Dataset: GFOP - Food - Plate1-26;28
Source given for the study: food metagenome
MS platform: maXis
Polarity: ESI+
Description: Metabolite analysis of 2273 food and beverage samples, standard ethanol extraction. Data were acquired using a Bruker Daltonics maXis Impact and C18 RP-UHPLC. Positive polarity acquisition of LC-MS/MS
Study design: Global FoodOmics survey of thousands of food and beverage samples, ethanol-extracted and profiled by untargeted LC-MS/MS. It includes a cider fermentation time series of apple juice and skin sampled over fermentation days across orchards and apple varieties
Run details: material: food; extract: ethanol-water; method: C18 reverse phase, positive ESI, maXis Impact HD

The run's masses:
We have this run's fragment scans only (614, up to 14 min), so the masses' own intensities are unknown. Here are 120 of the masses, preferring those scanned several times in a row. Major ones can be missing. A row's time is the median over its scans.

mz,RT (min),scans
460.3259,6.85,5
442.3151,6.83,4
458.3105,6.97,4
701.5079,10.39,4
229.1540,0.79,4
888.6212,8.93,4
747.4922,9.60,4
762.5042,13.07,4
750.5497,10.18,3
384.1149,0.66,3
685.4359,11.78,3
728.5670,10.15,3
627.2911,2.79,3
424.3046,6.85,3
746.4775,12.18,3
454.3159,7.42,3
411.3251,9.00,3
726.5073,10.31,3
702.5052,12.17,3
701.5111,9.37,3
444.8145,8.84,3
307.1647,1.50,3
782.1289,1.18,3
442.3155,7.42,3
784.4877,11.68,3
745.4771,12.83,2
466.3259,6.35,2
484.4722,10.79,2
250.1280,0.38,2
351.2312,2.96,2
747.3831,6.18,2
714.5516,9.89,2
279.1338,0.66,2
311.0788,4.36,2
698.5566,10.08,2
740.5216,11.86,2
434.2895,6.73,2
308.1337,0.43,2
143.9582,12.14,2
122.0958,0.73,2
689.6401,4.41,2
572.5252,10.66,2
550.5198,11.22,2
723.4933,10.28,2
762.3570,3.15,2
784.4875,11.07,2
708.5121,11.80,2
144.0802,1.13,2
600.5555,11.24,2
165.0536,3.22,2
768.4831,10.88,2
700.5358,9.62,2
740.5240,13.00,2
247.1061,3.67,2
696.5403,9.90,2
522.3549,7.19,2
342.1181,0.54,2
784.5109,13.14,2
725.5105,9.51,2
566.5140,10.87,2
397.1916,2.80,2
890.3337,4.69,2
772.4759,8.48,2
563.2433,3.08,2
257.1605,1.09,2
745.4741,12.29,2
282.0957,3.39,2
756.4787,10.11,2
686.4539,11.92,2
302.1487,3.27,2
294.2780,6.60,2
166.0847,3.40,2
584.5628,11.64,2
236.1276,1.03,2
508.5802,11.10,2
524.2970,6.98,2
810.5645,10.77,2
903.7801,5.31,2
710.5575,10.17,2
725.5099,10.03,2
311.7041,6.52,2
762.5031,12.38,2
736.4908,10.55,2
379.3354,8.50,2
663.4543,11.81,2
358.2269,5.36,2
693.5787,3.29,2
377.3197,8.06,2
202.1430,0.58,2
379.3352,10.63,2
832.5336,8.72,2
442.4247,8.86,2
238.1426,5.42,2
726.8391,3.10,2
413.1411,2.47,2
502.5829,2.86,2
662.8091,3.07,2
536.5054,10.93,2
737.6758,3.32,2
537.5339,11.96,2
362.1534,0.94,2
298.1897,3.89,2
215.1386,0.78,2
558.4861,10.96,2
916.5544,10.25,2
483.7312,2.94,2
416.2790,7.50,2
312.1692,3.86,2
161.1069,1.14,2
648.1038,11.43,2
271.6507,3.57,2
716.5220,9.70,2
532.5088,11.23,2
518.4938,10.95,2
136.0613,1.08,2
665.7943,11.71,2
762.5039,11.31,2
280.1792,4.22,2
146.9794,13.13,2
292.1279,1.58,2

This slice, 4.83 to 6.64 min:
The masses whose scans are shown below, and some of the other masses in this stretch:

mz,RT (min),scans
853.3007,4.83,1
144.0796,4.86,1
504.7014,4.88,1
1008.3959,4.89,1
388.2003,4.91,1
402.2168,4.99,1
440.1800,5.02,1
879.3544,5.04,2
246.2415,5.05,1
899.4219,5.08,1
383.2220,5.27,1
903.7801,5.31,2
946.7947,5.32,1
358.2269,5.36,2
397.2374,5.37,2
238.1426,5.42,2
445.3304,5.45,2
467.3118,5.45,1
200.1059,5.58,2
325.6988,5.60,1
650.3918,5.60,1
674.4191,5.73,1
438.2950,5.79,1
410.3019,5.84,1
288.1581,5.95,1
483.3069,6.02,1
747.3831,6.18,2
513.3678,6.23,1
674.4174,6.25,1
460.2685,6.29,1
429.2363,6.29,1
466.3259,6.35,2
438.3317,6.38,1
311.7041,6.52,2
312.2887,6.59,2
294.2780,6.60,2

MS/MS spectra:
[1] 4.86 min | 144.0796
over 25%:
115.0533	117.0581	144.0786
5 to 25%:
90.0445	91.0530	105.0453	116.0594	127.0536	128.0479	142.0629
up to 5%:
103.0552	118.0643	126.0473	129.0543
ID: Mass differences fit NH3 to 127.0536. Formula candidates: C10H10N+, score 0.93. If C10H10N+: assigned ions: 128.0479 C9H6N+, 127.0536 C10H7+, 115.0533 C9H7+, 103.0552 C8H7+, 91.0530 C7H7+. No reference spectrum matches.

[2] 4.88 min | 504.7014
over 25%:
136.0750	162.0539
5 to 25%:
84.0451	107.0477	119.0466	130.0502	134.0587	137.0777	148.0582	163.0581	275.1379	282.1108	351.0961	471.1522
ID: By mass alone: 84.0451 C4H6NO+. No formula scored well. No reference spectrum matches.

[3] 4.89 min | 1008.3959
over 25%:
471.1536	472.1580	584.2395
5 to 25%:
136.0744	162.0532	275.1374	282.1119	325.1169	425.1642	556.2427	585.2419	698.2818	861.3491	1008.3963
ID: No formula scored well. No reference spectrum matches.

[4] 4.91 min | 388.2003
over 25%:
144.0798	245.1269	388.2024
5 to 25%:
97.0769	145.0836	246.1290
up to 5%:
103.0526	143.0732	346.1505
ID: Formula candidates: C24H26N3O2+, score 0.67. If right, neutral C24H25N3O2, [M+H]+. If C24H26N3O2+: fragments: 245.1269 C14H17N2O2+, 144.0798 C10H10N+, 97.0769 C5H9N2+. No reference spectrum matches.

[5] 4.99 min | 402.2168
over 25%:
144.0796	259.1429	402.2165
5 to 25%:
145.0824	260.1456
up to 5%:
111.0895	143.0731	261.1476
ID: Ion formula probably C25H28N3O2+. (p = 0.50).
Fragment ions: m/z 144.0796 C10H10N+; m/z 259.1429 C15H19N2O2+; m/z 402.2165 C25H28N3O2+ precursor

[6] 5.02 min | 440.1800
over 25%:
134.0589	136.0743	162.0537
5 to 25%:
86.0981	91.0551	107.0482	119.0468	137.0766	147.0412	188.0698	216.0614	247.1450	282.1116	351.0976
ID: Ion C23H26N3O6+, likely [M+H]+ of C23H25N3O6; structure open. (p = 0.75).
Fragment ions: m/z 91.0551 C7H7+; m/z 107.0482 C7H7O+; m/z 134.0589 C8H8NO+; m/z 136.0743 C8H10NO+; m/z 162.0537 C9H8NO2+; m/z 188.0698 C11H10NO2+; m/z 216.0614 C7H10N3O5+; m/z 282.1116 C17H16NO3+; m/z 351.0976 C19H15N2O5+ loss of C4H11NO

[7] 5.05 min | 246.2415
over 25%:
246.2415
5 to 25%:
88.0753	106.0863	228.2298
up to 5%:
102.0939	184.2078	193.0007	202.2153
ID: Ion formula C14H32NO2+; adduct and structure open. (p = 1.00). Class: Fatty Acyls.
Fragment ions: m/z 202.2153 C12H28NO+ loss of C2H4O; m/z 228.2298 C14H30NO+ loss of H2O; m/z 246.2415 C14H32NO2+ precursor

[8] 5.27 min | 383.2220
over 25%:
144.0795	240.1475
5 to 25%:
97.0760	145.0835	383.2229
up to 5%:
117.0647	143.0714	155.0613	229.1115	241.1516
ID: Ion formula probably C25H27N4+. (p = 0.81).
Fragment ions: m/z 97.0760 C5H9N2+; m/z 144.0795 C10H10N+; m/z 240.1475 C15H18N3+; m/z 383.2229 C25H27N4+ precursor

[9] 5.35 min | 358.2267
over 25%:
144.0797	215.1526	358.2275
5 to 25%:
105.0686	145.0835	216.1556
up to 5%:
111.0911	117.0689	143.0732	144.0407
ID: Ion C24H28N3+, likely [M+H]+ of C24H27N3; structure open. (p = 0.89).
Fragment ions: m/z 105.0686 C8H9+; m/z 144.0797 C10H10N+; m/z 215.1526 C14H19N2+; m/z 358.2275 C24H28N3+ precursor
Structure candidates, most likely first: Nc1cccc(C23CCCC(C2)N(Cc2ccnc4ccccc24)CC3)c1 as [M+H]+: 0.08; Cc1c(C)[n+](CCc2c[nH]c3ccccc23)c(C)n1CCc1ccccc1 as [M]+: 0.07; other: 0.85

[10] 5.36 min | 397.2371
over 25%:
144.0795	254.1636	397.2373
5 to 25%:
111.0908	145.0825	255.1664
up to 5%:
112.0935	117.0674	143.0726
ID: [M]+ of C26H29N4, probably Cc1c(C)[n+](CCc2c[nH]c3ccccc23)c(C)n1CCc1c[nH]c2ccccc12. (p = 0.76). Class: Indoles and derivatives.
Fragment ions: m/z 111.0908 C6H11N2+; m/z 144.0795 C10H10N+ (piece *CCc1c[nH]c2ccccc12); m/z 254.1636 C16H20N3+; m/z 397.2373 C26H29N4+ precursor
Structure candidates for C26H29N4 [M]+, most likely first: Cc1c(C)[n+](CCc2c[nH]c3ccccc23)c(C)n1CCc1c[nH]c2ccccc12: 0.76; other: 0.24

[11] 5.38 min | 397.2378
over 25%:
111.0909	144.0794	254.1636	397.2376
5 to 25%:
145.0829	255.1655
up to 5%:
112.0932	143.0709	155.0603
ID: [M]+ of C26H29N4, probably Cc1c(C)[n+](CCc2c[nH]c3ccccc23)c(C)n1CCc1c[nH]c2ccccc12. (p = 0.76). Class: Indoles and derivatives.
Fragment ions: m/z 111.0909 C6H11N2+; m/z 144.0794 C10H10N+ (piece *CCc1c[nH]c2ccccc12); m/z 254.1636 C16H20N3+; m/z 397.2376 C26H29N4+ precursor
Structure candidates for C26H29N4 [M]+, most likely first: Cc1c(C)[n+](CCc2c[nH]c3ccccc23)c(C)n1CCc1c[nH]c2ccccc12: 0.76; other: 0.24

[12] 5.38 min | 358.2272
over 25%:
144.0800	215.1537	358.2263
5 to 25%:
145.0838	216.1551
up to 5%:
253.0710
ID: Ion formula C24H28N3+; adduct and structure open. (p = 0.91).
Fragment ions: m/z 144.0800 C10H10N+; m/z 215.1537 C14H19N2+; m/z 358.2263 C24H28N3+ precursor

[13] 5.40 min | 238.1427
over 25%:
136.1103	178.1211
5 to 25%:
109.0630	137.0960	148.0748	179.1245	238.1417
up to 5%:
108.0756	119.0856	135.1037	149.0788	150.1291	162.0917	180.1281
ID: Ion C13H20NO3+, likely [M+H]+ of C13H19NO3; structure open. (p = 0.86).
Fragment ions: m/z 109.0630 C7H9O+; m/z 136.1103 C9H14N+; m/z 137.0960 C9H13O+; m/z 148.0748 C9H10NO+ loss of C4H10O2; m/z 178.1211 C11H16NO+ loss of C2H4O2; m/z 238.1417 C13H20NO3+ precursor

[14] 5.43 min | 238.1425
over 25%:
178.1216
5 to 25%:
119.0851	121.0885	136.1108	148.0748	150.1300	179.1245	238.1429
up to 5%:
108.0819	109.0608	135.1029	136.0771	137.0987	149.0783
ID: Ion C13H20NO3+, likely [M+H]+ of C13H19NO3; structure open. (p = 0.85).
Fragment ions: m/z 119.0851 C9H11+; m/z 136.1108 C9H14N+; m/z 148.0748 C9H10NO+ loss of C4H10O2; m/z 178.1216 C11H16NO+ loss of C2H4O2; m/z 238.1429 C13H20NO3+ precursor

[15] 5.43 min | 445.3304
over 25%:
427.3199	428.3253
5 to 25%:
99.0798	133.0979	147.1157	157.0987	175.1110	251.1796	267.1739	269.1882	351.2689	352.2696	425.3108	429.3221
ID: Ion formula C28H45O4+; adduct and structure open. (p = 0.97). Class: Steroids and steroid derivatives.
Fragment ions: m/z 99.0798 C6H11O+; m/z 147.1157 C11H15+; m/z 175.1110 C12H15O+; m/z 269.1882 C19H25O+; m/z 351.2689 C25H35O+; m/z 427.3199 C28H43O3+ loss of H2O

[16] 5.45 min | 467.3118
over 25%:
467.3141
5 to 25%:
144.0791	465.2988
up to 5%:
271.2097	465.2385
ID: Ion formula C28H44NaO4+; adduct and structure open. This ion alone may not settle the call.

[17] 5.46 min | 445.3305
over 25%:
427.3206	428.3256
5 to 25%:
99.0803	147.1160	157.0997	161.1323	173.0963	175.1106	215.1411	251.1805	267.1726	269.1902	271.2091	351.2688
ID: Ion formula C28H45O4+; adduct and structure open. (p = 0.97). Class: Steroids and steroid derivatives.
Fragment ions: m/z 99.0803 C6H11O+; m/z 147.1160 C11H15+; m/z 157.0997 C12H13+; m/z 161.1323 C12H17+; m/z 173.0963 C12H13O+; m/z 175.1106 C12H15O+; m/z 215.1411 C15H19O+; m/z 269.1902 C19H25O+; m/z 351.2688 C25H35O+; m/z 427.3206 C28H43O3+ loss of H2O

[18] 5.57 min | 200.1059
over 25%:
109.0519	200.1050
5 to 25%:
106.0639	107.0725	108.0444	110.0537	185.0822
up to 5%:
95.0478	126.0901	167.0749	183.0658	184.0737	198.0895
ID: Ion C13H14NO+, likely [M+H]+ of C13H13NO; structure open. (p = 0.99). Class: Benzene and substituted derivatives.
Fragment ions: m/z 106.0639 C7H8N+ loss of C6H6O; m/z 108.0444 C6H6NO+ loss of C7H8; m/z 200.1050 C13H14NO+ precursor

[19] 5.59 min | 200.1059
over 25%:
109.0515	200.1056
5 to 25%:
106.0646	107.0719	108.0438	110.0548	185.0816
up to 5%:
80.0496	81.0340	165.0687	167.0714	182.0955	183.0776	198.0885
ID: [M+H]+ of C13H13NO; a weak lead is 3-(4-methylanilino)phenol, Cc1ccc(Nc2cccc(O)c2)cc1 or something close to it. (p = 0.51). Class: Benzene and substituted derivatives.
Fragment ions: m/z 106.0646 C7H8N+ loss of C6H6O; m/z 108.0438 C6H6NO+ loss of C7H8; m/z 200.1056 C13H14NO+ precursor

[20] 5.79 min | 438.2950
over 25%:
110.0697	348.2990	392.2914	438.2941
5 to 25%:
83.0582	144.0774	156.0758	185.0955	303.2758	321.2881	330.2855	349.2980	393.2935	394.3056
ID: Mass differences fit CO2 to 394.3056, CH2O2 to 392.2914. Formula candidates: C23H40N3O5+, score 0.49. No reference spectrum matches.

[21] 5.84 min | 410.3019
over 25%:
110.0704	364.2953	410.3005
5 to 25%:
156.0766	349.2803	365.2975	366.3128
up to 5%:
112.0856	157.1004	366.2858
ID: Ion C22H40N3O4+, likely [M+H]+ of C22H39N3O4; structure open. (p = 0.90). Class: Carboxylic acids and derivatives.
Fragment ions: m/z 110.0704 C5H8N3+; m/z 156.0766 C6H10N3O2+; m/z 157.1004 C12H13+; m/z 349.2803 C21H37N2O2+ loss of CH3NO2; m/z 364.2953 C21H38N3O2+ loss of CH2O2; m/z 366.3128 C21H40N3O2+ loss of CO2; m/z 410.3005 C22H40N3O4+ precursor
Structure candidates for C22H39N3O4 [M+H]+, most likely first: 3-hydroxyhexadecanoyl histidine, CCCCCCCCCCCCCC(O)CC(=O)NC(Cc1cnc[nH]1)C(=O)O (in silico): 0.07; CCCCCCCCCCCCCCC(O)C(=O)NC(Cc1cnc[nH]1)C(=O)O (in silico): 0.05; other: 0.88

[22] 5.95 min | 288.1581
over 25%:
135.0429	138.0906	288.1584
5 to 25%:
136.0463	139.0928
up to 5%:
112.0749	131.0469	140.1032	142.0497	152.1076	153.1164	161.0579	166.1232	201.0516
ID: Piperanine, C17H21NO3, [M+H]+, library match (level 2). SMILES O=C(C=CCCc1ccc2c(c1)OCO2)N1CCCCC1. Compound class: Organoheterocyclic compounds > Benzodioxoles.
Fragment ions: m/z 135.0429 C8H7O2+ methylenedioxybenzyl or methoxybenzoyl; m/z 138.0906 C8H12NO+ (piece *C=CC(=O)N1CCCCC1); m/z 152.1076 C9H14NO+ (piece *CC=CC(=O)N1CCCCC1); m/z 161.0579 C10H9O2+; m/z 166.1232 C10H16NO+ (piece *CCC=CC(=O)N1CCCCC1); m/z 288.1584 C17H22NO3+ precursor

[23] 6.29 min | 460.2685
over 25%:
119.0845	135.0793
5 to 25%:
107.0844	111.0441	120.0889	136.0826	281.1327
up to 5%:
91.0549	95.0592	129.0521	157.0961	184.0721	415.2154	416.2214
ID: Ion formula probably C26H38NO6+. A better scan would help confirm this. (p = 0.63).
Fragment ions: m/z 107.0844 C8H11+; m/z 111.0441 C6H7O2+; m/z 119.0845 C9H11+; m/z 135.0793 C9H11O+

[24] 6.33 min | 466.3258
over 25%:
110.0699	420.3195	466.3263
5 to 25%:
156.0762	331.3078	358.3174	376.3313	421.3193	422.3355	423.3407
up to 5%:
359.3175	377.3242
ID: Ion formula probably C23H49NO6P+. A better scan would help confirm this. (p = 0.73).
Fragment ions: m/z 156.0762 C4H15NO3P+; m/z 420.3195 C22H47NO4P+ loss of CH2O2; m/z 422.3355 C22H49NO4P+ loss of CO2; m/z 466.3263 C23H49NO6P+ precursor

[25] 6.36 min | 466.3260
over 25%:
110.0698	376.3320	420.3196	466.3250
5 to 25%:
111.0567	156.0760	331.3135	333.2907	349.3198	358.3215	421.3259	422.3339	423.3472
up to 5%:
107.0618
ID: Ion formula probably C23H49NO6P+. A better scan would help confirm this. (p = 0.82).
Fragment ions: m/z 420.3196 C22H47NO4P+ loss of CH2O2; m/z 422.3339 C22H49NO4P+ loss of CO2; m/z 466.3250 C23H49NO6P+ precursor

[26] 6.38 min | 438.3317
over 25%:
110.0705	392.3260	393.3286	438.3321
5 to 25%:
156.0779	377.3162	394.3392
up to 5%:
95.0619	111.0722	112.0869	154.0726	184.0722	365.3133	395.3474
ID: Ion formula probably C24H44N3O4+. (p = 0.65). Class: Carboxylic acids and derivatives.
Fragment ions: m/z 110.0705 C5H8N3+; m/z 377.3162 C23H41N2O2+ loss of CH3NO2; m/z 392.3260 C23H42N3O2+ loss of CH2O2; m/z 394.3392 C23H44N3O2+ loss of CO2; m/z 438.3321 C24H44N3O4+ precursor
Structure candidates for C24H43N3O4 [M+H]+, most likely first: CCCCCCCCCCCCCCCCC(O)C(=O)NC(Cc1cnc[nH]1)C(=O)O (in silico): 0.15; other: 0.85

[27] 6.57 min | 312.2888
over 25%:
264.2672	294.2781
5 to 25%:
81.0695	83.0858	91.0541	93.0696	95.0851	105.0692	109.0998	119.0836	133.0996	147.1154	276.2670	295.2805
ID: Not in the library, but it fragments like SPB 17:1;O2 offset by +26.0157 = +C2H2. So [M+H]+ of C19H37NO2. Probably C2H2 more (two carbons and a double bond); the site is not known. The link is tentative.
Fragment ions: m/z 81.0695 C6H9+; m/z 83.0858 C6H11+; m/z 91.0541 C7H7+; m/z 93.0696 C7H9+; m/z 95.0851 C7H11+; m/z 105.0692 C8H9+; m/z 109.0998 C8H13+; m/z 119.0836 C9H11+; m/z 133.0996 C10H13+; m/z 147.1154 C11H15+; m/z 264.2672 C18H34N+ loss of CH4O2; m/z 276.2670 C19H34N+ loss of 2 H2O; m/z 294.2781 C19H36NO+ loss of H2O

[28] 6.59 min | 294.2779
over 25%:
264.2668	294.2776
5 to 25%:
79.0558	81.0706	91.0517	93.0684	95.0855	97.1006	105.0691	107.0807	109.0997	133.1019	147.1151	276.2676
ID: Elutes with scan 27, and together they fit one molecule, C19H37NO2, as [M+H]+ there and [M+H-H2O]+ here. That would make the ion C19H36NO+.
Fragment ions: m/z 81.0706 C6H9+; m/z 93.0684 C7H9+; m/z 95.0855 C7H11+; m/z 97.1006 C7H13+; m/z 105.0691 C8H9+; m/z 109.0997 C8H13+; m/z 133.1019 C10H13+; m/z 147.1151 C11H15+; m/z 264.2668 C18H34N+ loss of CH2O; m/z 276.2676 C19H34N+ loss of H2O; m/z 294.2776 C19H36NO+ precursor

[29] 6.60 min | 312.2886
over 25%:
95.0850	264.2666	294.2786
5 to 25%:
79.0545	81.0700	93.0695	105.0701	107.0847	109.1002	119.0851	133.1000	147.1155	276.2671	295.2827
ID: Tentatively the lipid SPB 19:2;O2 (C19H37NO2, [M+H]+). (p = 0.68).
Fragment ions: m/z 79.0545 C6H7+; m/z 81.0700 C6H9+; m/z 93.0695 C7H9+; m/z 95.0850 C7H11+; m/z 105.0701 C8H9+; m/z 107.0847 C8H11+; m/z 109.1002 C8H13+; m/z 119.0851 C9H11+; m/z 133.1000 C10H13+; m/z 147.1155 C11H15+; m/z 264.2666 C18H34N+ loss of CH4O2; m/z 276.2671 C19H34N+ loss of 2 H2O; m/z 294.2786 C19H36NO+ loss of H2O

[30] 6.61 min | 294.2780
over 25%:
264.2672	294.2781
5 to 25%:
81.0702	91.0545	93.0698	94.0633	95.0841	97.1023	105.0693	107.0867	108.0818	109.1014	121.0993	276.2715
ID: Appears at about the same time as scan 29, and together they fit one molecule, C19H37NO2, as [M+H]+ there and [M+H-H2O]+ here. From this scan alone: Mass differences fit CH2O to 264.2672. Formula candidates: C19H36NO+, score 0.73. If right, neutral C19H35NO, [M+H]+. If C19H36NO+: assigned product ions: 264.2672 C18H34N+, 121.0993 C9H13+, 109.1014 C8H13+, 108.0818 C7H10N+, 105.0693 C8H9+, 97.1023 C7H13+, 95.0841 C7H11+, 94.0633 C6H8N+, 93.0698 C7H9+, 91.0545 C7H7+, 81.0702 C6H9+. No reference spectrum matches.

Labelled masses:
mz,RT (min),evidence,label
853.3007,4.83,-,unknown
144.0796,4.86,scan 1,unknown
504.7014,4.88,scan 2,unknown
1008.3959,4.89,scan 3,unknown
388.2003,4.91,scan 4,unknown
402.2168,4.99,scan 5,tentatively C25H28N3O2+
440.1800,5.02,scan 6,probably C23H25N3O6 [M+H]+
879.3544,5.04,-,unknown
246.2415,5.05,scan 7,C14H32NO2+
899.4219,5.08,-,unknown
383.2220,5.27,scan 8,tentatively C25H27N4+
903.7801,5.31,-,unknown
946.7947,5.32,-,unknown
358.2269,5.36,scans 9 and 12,probably C24H27N3 [M+H]+
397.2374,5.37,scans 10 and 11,"likely Cc1c(C)[n+](CCc2c[nH]c3ccccc23)c(C)n1CCc1c[nH]c2ccccc12, C26H29N4 [M]+"
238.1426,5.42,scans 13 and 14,probably C13H19NO3 [M+H]+
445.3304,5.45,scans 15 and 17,C28H45O4+
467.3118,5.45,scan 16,probably C28H44NaO4+
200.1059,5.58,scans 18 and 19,"tentatively 3-(4-methylanilino)phenol or an isomer, C13H13NO [M+H]+"
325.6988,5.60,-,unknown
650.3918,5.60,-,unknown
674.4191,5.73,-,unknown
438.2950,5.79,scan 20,unknown
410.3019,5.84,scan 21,probably C22H39N3O4 [M+H]+
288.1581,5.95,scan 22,"putatively Piperanine, C17H21NO3 [M+H]+"
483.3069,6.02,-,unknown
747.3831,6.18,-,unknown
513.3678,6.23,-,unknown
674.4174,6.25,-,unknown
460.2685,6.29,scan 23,tentatively C26H38NO6+
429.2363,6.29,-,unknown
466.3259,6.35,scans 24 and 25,tentatively C23H49NO6P+
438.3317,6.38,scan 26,tentatively C24H44N3O4+
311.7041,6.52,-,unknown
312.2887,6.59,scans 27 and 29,"tentatively SPB 19:2;O2, C19H37NO2 [M+H]+"
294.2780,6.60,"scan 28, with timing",probably [M+H-H2O]+ of the molecule that gives 312.2887 (tentatively SPB 19:2;O2)

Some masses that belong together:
- At 6.59 min, 2 masses probably come from one molecule, tentatively SPB 19:2;O2 (C19H37NO2): 312.2887 [M+H]+ and 294.2780 [M+H-H2O]+.